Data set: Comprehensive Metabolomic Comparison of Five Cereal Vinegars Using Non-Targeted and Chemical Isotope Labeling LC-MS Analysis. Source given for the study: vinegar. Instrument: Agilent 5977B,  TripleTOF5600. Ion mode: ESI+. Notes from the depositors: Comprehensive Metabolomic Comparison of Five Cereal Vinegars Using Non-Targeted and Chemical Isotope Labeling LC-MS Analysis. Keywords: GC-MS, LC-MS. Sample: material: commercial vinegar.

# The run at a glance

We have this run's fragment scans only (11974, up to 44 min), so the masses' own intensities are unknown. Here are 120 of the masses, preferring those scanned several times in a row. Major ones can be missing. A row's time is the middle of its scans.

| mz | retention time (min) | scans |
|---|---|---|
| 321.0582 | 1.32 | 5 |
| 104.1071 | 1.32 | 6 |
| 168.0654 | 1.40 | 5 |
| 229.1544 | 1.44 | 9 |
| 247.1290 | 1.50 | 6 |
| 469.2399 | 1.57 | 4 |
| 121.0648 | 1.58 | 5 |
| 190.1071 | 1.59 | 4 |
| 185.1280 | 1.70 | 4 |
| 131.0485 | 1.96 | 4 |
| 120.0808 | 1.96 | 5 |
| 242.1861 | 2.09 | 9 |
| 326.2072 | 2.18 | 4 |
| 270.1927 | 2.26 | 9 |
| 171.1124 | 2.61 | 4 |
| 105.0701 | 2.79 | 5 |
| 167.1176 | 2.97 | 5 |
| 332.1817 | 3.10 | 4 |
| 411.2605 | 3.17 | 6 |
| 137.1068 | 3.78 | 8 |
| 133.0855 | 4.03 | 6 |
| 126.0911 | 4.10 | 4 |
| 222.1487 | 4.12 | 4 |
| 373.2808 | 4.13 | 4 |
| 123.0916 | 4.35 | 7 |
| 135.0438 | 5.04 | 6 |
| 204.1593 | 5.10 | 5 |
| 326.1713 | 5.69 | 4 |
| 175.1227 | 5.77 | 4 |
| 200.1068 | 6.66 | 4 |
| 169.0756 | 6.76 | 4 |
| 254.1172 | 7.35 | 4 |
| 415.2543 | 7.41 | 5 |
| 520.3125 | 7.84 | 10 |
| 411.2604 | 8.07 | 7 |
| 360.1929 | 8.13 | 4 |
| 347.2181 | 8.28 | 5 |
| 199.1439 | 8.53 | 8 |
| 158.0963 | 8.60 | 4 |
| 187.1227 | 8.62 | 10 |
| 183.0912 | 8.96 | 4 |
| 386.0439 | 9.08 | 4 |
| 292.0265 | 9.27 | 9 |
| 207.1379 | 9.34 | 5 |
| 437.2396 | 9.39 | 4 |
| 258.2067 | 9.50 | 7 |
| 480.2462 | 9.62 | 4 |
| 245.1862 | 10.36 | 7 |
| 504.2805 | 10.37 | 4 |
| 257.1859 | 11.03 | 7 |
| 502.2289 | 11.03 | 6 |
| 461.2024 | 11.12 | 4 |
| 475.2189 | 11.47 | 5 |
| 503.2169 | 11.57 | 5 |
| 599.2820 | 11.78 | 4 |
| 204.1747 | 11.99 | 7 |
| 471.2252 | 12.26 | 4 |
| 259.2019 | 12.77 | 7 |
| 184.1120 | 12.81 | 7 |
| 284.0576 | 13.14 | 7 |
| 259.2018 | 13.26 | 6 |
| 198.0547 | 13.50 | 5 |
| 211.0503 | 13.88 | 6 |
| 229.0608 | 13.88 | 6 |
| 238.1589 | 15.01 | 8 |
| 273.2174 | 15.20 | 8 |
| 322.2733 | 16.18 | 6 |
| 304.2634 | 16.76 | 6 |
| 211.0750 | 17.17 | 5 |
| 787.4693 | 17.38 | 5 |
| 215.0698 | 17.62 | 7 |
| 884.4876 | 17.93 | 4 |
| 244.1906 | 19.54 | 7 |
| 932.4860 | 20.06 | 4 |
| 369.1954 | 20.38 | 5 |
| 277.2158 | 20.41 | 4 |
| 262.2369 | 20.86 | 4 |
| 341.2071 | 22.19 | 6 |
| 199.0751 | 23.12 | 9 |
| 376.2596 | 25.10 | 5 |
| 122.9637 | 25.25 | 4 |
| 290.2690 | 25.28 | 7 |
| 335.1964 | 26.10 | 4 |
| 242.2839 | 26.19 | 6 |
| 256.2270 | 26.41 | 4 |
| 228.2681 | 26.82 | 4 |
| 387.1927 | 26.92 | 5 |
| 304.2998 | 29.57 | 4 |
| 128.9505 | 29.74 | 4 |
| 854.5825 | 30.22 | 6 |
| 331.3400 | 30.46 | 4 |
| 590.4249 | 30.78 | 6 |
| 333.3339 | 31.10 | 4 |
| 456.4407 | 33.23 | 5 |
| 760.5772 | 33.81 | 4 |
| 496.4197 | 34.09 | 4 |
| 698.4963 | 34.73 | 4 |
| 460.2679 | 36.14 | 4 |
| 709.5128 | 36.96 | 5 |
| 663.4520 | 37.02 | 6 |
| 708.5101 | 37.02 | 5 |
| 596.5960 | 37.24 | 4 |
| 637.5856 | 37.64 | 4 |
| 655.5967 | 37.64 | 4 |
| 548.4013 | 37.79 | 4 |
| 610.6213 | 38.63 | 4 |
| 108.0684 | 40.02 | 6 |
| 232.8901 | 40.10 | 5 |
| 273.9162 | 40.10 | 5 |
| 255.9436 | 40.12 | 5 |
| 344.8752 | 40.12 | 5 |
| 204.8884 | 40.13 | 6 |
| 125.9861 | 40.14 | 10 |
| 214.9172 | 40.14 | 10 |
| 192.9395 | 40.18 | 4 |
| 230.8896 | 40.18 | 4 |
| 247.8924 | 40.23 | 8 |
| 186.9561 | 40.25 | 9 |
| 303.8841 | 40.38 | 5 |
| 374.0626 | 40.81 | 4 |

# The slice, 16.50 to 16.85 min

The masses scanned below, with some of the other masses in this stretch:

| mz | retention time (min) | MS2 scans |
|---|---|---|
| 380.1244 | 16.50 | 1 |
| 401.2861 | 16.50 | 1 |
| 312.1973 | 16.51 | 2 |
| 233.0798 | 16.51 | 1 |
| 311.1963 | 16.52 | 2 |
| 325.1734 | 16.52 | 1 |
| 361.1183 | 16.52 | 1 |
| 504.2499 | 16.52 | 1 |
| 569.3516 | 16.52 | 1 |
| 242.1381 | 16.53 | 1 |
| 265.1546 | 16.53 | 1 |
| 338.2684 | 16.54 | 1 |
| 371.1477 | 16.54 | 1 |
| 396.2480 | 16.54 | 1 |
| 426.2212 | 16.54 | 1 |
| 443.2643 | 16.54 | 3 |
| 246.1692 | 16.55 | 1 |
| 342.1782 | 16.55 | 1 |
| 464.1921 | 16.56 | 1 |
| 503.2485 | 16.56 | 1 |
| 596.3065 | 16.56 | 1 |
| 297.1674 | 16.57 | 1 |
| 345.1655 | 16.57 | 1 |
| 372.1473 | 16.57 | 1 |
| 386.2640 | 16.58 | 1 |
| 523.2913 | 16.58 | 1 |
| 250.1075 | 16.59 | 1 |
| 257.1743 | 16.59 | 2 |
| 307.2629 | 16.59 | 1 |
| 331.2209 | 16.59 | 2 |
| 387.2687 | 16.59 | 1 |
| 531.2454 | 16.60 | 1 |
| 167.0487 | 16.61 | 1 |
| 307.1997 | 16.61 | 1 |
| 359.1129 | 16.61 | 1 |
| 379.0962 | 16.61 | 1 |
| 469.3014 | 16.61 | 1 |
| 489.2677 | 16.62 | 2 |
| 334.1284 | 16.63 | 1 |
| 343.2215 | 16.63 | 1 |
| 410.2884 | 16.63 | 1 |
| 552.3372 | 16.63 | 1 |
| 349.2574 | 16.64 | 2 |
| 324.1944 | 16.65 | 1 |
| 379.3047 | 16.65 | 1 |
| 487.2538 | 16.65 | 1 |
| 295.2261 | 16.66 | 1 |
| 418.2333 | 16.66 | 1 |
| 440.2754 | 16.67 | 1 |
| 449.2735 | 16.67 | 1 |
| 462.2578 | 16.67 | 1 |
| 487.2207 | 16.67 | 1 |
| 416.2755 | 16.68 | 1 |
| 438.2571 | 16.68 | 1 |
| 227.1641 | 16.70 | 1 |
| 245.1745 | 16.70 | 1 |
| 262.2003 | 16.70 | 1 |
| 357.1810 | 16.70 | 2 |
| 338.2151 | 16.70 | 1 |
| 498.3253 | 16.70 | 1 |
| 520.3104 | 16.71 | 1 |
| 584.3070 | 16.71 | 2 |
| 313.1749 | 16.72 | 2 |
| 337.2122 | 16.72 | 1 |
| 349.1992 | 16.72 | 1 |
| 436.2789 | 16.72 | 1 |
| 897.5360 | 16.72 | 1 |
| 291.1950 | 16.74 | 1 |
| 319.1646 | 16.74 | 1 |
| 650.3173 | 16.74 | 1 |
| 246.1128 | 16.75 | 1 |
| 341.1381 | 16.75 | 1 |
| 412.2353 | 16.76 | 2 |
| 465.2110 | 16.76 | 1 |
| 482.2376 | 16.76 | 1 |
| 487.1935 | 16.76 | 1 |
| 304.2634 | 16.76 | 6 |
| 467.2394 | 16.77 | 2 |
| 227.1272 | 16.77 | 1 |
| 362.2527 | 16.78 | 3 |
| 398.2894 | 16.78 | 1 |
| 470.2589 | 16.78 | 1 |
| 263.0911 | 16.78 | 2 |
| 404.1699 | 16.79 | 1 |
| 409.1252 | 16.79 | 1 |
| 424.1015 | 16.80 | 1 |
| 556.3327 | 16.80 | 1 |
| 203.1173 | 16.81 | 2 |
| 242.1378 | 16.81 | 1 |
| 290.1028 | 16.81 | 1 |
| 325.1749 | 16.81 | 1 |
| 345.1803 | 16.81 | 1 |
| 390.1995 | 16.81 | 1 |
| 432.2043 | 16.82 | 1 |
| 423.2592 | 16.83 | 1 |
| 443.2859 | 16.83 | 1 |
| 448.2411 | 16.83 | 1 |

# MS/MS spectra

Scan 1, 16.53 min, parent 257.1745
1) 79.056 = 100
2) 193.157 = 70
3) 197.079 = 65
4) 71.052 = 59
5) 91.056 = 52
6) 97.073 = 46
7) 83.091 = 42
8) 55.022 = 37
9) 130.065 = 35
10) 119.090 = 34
Likely formula C14H24O4 ([M+H]+, ion C14H25O4+). Some main peaks are unassigned, so the spectrum may be mixed.

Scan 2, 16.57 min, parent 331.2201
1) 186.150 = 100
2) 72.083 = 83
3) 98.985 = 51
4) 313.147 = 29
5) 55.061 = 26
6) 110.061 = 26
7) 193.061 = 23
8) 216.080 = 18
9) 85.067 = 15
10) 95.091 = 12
Fragments with one fitting formula: 110.061 C6H8NO+.

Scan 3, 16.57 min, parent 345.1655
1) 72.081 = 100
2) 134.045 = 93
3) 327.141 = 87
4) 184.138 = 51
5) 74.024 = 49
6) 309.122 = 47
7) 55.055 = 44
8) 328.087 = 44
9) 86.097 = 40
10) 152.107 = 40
Fragments with one fitting formula: 86.097 C5H12N+, 74.024 C2H4NO2+, 72.081 C4H10N+, 55.055 C4H7+. Possible markers: 86.097 (leucine or isoleucine immonium).

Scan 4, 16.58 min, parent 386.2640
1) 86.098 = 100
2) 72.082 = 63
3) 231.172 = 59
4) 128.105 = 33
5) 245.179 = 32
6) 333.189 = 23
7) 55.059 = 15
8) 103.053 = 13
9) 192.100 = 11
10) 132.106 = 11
Tentative composition C19H36N3O5+.

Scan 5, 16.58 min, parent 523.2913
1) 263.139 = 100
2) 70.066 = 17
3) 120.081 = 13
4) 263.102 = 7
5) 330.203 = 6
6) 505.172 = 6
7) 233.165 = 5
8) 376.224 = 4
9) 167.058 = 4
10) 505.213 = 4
Likely formula C29H38N4O5 ([M+H]+, ion C29H39N4O5+). Estimated probability 0.94.
Ranked candidates for C29H38N4O5 [M+H]+: CCC(C)C(NC(=O)C(N)Cc1ccccc1)C(=O)N1CCCC1C(=O)NC(Cc1ccccc1)C(=O)O (in silico), p=0.05 | CC(C)CC(N)C(=O)NC(Cc1ccccc1)C(=O)N1CCCC1C(=O)NC(Cc1ccccc1)C(=O)O (in silico), p=0.05 | CC(C)CC(NC(=O)C(N)Cc1ccccc1)C(=O)N1CCCC1C(=O)NC(Cc1ccccc1)C(=O)O (in silico), p=0.03 | other, p=0.87
Annotated peaks: 70.066: C4H8N+ | 120.081: C8H10N+ | 233.165: C14H21N2O+ | 263.102: C13H15N2O4+ | 263.139: C14H19N2O3+ | 330.203: C15H28N3O5+ | 376.224: C20H30N3O4+

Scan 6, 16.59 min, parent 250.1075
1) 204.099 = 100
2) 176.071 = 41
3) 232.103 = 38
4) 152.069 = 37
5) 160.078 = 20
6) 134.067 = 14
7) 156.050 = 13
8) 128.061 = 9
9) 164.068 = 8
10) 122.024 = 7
Likely formula C13H15NO4 ([M+H]+, ion C13H16NO4+).

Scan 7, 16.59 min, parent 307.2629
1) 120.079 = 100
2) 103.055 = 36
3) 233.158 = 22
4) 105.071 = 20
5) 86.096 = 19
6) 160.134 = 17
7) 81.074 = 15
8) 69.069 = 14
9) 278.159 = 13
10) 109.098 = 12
Fragments with one fitting formula: 105.071 C8H9+, 103.055 C8H7+, 86.096 C5H12N+, 69.069 C5H9+. Possible markers: 86.096 (leucine or isoleucine immonium).

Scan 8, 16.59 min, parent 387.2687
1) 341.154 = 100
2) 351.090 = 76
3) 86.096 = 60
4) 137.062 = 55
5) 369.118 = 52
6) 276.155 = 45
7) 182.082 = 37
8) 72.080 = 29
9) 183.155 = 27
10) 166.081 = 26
Tentative composition C19H36N3O5+. What was isolated is the M+1 isotope of that ion.

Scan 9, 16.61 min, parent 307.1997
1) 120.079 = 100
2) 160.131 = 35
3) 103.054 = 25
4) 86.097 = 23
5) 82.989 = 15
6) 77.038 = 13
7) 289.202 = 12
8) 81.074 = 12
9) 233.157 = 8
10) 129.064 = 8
Fragments with one fitting formula: 103.054 C8H7+, 86.097 C5H12N+. Possible markers: 86.097 (leucine or isoleucine immonium).

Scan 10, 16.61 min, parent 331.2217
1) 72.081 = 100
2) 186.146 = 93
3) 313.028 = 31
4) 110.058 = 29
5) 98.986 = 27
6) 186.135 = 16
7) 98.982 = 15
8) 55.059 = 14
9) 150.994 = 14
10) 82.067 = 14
Fragments with one fitting formula: 72.081 C4H10N+.

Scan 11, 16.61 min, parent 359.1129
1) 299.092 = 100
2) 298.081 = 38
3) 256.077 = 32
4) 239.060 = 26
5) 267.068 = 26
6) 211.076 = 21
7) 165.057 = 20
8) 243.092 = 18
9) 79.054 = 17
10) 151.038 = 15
Mass differences fit C2H4O2 to 299.092.

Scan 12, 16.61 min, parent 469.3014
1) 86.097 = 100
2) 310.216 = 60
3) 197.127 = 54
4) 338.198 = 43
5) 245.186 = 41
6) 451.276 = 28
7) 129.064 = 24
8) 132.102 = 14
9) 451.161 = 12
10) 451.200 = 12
Composition C23H41N4O6+; not identified further. Estimated probability 0.95.
Annotated peaks: 86.097: C5H12N+ | 132.102: C6H14NO2+ | 197.127: C10H17N2O2+ | 245.186: C12H25N2O3+ | 310.216: C21H28NO+ | 338.198: C18H28NO5+

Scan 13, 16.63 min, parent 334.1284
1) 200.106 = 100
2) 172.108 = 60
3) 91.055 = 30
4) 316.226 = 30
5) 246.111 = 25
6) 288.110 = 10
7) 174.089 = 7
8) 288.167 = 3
Fragments with one fitting formula: 172.108 C7H14N3O2+, 91.055 C7H7+. Possible markers: 91.055 (benzyl or tropylium).

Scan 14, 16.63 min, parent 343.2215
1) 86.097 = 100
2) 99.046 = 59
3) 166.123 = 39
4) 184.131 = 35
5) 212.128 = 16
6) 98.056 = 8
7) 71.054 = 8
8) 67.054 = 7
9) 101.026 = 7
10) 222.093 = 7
Likely formula C17H30N2O5 ([M+H]+, ion C17H31N2O5+). Estimated probability 0.88.
Annotated peaks: 67.054: C5H7+ | 86.097: C5H12N+ | 166.123: C10H16NO+ | 212.128: C11H18NO3+

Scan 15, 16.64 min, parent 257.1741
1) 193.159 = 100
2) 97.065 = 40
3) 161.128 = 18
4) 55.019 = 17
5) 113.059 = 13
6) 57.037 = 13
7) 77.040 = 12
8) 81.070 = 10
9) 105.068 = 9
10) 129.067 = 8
Tentative composition C14H25O4+. This scan alone may not settle the call. Estimated probability 0.68.
Annotated peaks: 55.019: C3H3O+ | 81.070: C6H9+ | 97.065: C6H9O+ | 113.059: C6H9O2+ | 193.159: C13H21O+ loss of CH2O2 + H2O

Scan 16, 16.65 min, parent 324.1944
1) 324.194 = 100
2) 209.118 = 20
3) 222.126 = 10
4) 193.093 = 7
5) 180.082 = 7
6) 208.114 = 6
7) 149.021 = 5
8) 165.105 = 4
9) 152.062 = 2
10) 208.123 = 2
Formula candidates: C13H30N3O4S+, score 0.56. If right, neutral C13H29N3O4S, [M+H]+. Under C13H30N3O4S+: peaks explained: 222.126 C8H20N3O2S+, 208.114 C12H18NS+, 165.105 C6H17N2OS+.

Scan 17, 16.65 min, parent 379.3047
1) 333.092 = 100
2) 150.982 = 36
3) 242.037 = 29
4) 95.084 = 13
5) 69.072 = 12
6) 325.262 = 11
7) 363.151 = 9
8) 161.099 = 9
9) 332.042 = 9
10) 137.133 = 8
Fragments with one fitting formula: 137.133 C10H17+.

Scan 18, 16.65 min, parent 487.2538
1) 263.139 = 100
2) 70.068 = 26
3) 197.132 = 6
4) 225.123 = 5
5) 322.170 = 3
Composition C25H35N4O6+; not identified further. Estimated probability 0.98.
Annotated peaks: 197.132: C15H17+ | 225.123: C11H17N2O3+ | 263.139: C14H19N2O3+

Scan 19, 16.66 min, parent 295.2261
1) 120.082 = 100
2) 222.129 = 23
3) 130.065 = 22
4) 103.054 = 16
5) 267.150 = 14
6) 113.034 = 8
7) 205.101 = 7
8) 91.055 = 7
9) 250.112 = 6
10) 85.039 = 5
Fragments with one fitting formula: 91.055 C7H7+.

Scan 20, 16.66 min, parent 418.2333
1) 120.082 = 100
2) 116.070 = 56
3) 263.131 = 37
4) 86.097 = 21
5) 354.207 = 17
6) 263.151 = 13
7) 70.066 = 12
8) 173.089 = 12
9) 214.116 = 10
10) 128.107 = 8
Fragments with one fitting formula: 120.082 C8H10N+, 116.070 C5H10NO2+, 86.097 C5H12N+, 70.066 C4H8N+. Possible markers: 120.082 (phenylalanine immonium), 86.097 (leucine or isoleucine immonium).

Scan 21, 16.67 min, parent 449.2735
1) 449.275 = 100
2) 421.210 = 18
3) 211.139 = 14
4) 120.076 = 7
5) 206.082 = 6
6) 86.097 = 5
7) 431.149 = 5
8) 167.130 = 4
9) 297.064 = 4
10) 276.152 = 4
Fragments with one fitting formula: 86.097 C5H12N+. Possible markers: 86.097 (leucine or isoleucine immonium).

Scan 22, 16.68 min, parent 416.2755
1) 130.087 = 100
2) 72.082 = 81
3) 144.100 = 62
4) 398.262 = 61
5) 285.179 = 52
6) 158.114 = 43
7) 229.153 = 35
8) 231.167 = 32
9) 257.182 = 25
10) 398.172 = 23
Fragments with one fitting formula: 130.087 C6H12NO2+, 72.082 C4H10N+.

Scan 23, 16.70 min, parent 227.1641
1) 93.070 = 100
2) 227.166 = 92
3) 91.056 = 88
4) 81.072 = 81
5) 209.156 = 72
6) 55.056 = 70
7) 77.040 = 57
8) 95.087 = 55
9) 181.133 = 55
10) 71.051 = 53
Composition C13H23O3+; not identified further. Some main peaks are unassigned, so the spectrum may be mixed.

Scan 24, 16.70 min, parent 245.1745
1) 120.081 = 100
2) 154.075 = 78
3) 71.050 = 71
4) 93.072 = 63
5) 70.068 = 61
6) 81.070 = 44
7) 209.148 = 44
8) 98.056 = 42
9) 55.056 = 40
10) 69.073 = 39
Fragments with one fitting formula: 120.081 C8H10N+, 81.070 C6H9+, 71.050 C4H7O+. Possible markers: 120.081 (phenylalanine immonium).

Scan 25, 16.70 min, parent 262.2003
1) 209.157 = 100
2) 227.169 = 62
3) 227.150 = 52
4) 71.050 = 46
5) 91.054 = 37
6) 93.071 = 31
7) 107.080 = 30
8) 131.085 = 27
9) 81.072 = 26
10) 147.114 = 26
Composition C13H28NO4+; not identified further. Some main peaks are unassigned, so the spectrum may be mixed.

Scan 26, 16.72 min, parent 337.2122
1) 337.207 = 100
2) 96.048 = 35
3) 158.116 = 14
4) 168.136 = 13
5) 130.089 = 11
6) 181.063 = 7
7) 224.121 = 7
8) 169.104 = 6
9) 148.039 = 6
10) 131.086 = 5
Fragments with one fitting formula: 131.086 C10H11+.

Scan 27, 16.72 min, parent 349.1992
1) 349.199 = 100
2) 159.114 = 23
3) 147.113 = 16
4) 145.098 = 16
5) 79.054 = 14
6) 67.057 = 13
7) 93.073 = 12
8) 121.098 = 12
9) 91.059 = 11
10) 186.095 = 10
Tentative composition C18H30NaO5+. This spectrum alone may not be enough to confirm it.

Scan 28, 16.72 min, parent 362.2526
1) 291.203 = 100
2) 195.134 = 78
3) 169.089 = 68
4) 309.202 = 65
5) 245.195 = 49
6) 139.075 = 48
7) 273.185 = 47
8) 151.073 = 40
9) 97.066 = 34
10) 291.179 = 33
Fragments with one fitting formula: 97.066 C6H9O+.

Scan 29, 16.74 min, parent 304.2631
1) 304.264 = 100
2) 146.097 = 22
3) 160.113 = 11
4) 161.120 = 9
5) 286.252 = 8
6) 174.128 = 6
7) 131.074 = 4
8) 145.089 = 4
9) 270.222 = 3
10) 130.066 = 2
Likely formula C20H33NO ([M+H]+, ion C20H34NO+). Estimated probability 0.88.
Annotated peaks: 130.066: C9H8N+ | 131.074: C9H9N+• | 145.089: C10H11N+• | 146.097: C10H12N+ | 160.113: C11H14N+ | 161.120: C11H15N+• | 174.128: C12H16N+ | 270.222: C19H28N+ | 286.252: C20H32N+ loss of H2O | 304.264: C20H34NO+ precursor

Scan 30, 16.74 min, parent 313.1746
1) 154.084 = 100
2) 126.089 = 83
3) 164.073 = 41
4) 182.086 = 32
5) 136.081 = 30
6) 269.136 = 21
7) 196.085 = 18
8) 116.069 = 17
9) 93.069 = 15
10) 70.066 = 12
Fragments with one fitting formula: 70.066 C4H8N+.

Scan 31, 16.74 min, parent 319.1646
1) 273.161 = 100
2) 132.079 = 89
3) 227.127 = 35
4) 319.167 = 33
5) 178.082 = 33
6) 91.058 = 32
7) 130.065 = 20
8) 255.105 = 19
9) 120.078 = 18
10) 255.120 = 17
Likely formula C17H22N2O4 ([M+H]+, ion C17H23N2O4+). Estimated probability 0.80.
Annotated peaks: 130.065: C9H8N+ | 227.127: C12H19O4+ loss of C5H4N2 | 273.161: C16H21N2O2+ loss of CH2O2 | 319.167: C17H23N2O4+ precursor

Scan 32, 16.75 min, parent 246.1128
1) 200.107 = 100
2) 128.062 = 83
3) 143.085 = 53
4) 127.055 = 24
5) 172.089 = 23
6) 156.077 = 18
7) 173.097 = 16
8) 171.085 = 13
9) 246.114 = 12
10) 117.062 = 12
Composition C14H16NO3+; not identified further. Estimated probability 1.00.
Annotated peaks: 127.055: C10H7+ | 128.062: C10H8+• | 143.085: C11H11+ | 172.089: C12H12O+• | 173.097: C12H13O+ loss of C2H3NO2 | 200.107: C13H14NO+ loss of CH2O2 | 246.114: C14H16NO3+ precursor

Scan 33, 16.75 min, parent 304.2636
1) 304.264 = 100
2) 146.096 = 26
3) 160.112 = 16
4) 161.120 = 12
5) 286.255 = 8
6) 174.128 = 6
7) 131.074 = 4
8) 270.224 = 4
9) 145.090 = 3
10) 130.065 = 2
Likely formula C20H33NO ([M+H]+, ion C20H34NO+). Estimated probability 0.88.
Annotated peaks: 130.065: C9H8N+ | 131.074: C9H9N+• | 145.090: C10H11N+• | 146.096: C10H12N+ | 160.112: C11H14N+ | 161.120: C11H15N+• | 174.128: C12H16N+ | 270.224: C19H28N+ | 286.255: C20H32N+ loss of H2O | 304.264: C20H34NO+ precursor

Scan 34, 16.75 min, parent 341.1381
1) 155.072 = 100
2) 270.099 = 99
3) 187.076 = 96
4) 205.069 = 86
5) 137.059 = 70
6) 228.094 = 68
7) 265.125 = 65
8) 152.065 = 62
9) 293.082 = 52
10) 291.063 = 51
Tentative composition C20H21O5+.

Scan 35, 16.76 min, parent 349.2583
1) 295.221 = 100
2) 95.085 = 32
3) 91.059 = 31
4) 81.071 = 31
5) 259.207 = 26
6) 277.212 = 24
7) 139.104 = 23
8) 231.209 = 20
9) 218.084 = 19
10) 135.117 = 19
Tentative composition C18H37O6+. This spectrum alone may not be enough to confirm it.

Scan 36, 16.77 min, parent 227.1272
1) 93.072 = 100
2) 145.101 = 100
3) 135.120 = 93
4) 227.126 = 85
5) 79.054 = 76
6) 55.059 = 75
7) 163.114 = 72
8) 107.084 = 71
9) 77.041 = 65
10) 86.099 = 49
Tentative composition C12H19O4+. Some main peaks are unassigned, so the spectrum may be mixed.

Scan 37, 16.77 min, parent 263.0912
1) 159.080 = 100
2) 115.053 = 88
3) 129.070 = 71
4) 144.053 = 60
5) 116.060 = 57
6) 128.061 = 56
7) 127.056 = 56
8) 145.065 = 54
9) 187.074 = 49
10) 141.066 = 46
Fragments with one fitting formula: 129.070 C10H9+.

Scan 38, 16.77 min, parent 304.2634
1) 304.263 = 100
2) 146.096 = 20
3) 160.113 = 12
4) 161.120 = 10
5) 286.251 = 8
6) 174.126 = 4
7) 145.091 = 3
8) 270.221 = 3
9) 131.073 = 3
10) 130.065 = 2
Likely formula C20H33NO ([M+H]+, ion C20H34NO+). Estimated probability 0.88.
Annotated peaks: 130.065: C9H8N+ | 131.073: C9H9N+• | 146.096: C10H12N+ | 160.113: C11H14N+ | 161.120: C11H15N+• | 270.221: C19H28N+ | 304.263: C20H34NO+ precursor

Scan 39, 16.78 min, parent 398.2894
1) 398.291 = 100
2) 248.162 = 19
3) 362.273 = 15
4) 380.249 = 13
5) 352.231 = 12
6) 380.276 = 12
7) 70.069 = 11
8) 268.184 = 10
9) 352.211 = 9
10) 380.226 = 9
Tentative composition C22H40NO5+.

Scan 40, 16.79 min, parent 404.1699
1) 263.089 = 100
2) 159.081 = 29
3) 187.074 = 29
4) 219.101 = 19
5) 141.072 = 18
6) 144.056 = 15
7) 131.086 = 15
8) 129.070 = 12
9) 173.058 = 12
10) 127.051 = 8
Fragments with one fitting formula: 131.086 C10H11+, 129.070 C10H9+.

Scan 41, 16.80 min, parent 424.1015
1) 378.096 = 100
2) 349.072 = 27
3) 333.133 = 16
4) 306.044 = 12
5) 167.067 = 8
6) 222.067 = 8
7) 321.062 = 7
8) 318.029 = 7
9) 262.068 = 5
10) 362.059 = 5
Mass differences fit CH2O2 to 378.096, C2H5NO2 to 349.072.

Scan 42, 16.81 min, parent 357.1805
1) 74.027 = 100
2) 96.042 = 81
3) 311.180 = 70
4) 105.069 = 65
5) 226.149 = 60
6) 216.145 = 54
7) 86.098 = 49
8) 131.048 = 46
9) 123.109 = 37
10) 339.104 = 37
Fragments with one fitting formula: 105.069 C8H9+.

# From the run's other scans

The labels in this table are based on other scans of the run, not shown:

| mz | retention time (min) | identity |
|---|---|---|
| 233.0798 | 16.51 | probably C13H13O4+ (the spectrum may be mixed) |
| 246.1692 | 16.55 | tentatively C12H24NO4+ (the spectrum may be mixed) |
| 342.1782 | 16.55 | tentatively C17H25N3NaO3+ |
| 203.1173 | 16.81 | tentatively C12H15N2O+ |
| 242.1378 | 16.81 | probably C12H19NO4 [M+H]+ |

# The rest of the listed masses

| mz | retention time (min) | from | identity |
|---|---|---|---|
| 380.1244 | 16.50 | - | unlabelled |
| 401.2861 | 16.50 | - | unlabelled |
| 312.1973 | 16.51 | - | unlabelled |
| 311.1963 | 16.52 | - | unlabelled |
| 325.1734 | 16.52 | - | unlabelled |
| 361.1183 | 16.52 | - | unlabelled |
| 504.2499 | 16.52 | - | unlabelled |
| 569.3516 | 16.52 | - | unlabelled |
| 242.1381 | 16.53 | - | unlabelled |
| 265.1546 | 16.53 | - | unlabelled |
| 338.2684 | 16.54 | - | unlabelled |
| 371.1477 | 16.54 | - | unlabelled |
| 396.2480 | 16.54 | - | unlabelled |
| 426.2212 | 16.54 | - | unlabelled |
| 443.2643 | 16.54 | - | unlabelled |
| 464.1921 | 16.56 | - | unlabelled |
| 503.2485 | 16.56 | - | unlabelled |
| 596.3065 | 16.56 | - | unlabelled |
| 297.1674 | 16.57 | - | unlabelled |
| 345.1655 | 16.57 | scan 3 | unlabelled |
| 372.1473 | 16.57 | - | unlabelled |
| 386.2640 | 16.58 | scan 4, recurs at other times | tentatively C19H36N3O5+ (perhaps background, or a peak's tail) |
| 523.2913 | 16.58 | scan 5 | probably C29H38N4O5 [M+H]+ |
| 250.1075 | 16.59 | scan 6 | probably C13H15NO4 [M+H]+ |
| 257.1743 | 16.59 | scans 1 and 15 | probably C14H24O4 [M+H]+ (the spectrum may be mixed) |
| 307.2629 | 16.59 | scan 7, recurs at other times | unlabelled (perhaps background, or a peak's tail) |
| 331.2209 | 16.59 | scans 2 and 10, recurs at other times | unlabelled (perhaps background, or a peak's tail) |
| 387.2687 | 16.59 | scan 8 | perhaps an isotope peak of C19H36N3O5+ |
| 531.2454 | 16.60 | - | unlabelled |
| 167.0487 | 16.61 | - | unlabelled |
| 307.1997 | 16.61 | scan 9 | unlabelled |
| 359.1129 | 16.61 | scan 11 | unlabelled |
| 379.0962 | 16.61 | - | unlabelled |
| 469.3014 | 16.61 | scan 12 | C23H41N4O6+ |
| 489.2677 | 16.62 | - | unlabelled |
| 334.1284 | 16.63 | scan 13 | unlabelled |
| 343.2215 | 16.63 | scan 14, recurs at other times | probably C17H30N2O5 [M+H]+ (perhaps background, or a peak's tail) |
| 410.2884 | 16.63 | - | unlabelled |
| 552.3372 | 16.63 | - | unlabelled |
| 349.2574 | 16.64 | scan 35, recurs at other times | tentatively C18H37O6+ (perhaps background, or a peak's tail) |
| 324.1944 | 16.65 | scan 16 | unlabelled |
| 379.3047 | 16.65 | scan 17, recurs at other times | unlabelled (perhaps background, or a peak's tail) |
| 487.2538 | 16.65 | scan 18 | C25H35N4O6+ |
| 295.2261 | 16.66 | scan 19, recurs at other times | unlabelled (perhaps background, or a peak's tail) |
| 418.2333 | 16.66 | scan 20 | unlabelled |
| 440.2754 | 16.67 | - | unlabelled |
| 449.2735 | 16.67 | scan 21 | unlabelled |
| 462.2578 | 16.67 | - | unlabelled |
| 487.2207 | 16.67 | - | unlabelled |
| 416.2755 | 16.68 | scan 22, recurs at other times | unlabelled (perhaps background, or a peak's tail) |
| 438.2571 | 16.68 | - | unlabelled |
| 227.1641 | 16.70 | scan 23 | probably C13H23O3+ (the spectrum may be mixed) |
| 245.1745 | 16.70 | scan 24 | unlabelled |
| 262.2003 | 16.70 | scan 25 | probably C13H28NO4+ (the spectrum may be mixed) |
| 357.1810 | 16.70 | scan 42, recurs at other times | unlabelled (perhaps background, or a peak's tail) |
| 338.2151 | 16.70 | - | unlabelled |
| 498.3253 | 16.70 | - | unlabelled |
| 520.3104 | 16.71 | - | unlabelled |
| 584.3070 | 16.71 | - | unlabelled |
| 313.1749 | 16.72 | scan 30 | unlabelled |
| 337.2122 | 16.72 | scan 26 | unlabelled |
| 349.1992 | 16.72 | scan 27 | tentatively C18H30NaO5+ |
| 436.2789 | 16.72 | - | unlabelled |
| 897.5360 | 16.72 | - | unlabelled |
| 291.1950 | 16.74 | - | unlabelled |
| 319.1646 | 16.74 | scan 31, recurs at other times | probably C17H22N2O4 [M+H]+ (perhaps background, or a peak's tail) |
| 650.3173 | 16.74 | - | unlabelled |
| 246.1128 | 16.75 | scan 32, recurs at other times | C14H16NO3+ (perhaps background, or a peak's tail) |
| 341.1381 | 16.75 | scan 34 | tentatively C20H21O5+ |
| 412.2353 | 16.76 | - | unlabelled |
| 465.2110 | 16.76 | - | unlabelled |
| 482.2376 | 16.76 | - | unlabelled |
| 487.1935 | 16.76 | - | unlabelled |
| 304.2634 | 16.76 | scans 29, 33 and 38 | probably C20H33NO [M+H]+ |
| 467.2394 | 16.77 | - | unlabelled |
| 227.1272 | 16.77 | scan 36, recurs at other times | tentatively C12H19O4+ (the spectrum may be mixed) (perhaps background, or a peak's tail) |
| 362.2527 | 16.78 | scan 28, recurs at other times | unlabelled (perhaps background, or a peak's tail) |
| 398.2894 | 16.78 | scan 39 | tentatively C22H40NO5+ |
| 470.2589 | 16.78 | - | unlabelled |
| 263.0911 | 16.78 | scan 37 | unlabelled |
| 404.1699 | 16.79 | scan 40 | unlabelled |
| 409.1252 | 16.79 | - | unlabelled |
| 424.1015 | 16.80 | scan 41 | unlabelled |
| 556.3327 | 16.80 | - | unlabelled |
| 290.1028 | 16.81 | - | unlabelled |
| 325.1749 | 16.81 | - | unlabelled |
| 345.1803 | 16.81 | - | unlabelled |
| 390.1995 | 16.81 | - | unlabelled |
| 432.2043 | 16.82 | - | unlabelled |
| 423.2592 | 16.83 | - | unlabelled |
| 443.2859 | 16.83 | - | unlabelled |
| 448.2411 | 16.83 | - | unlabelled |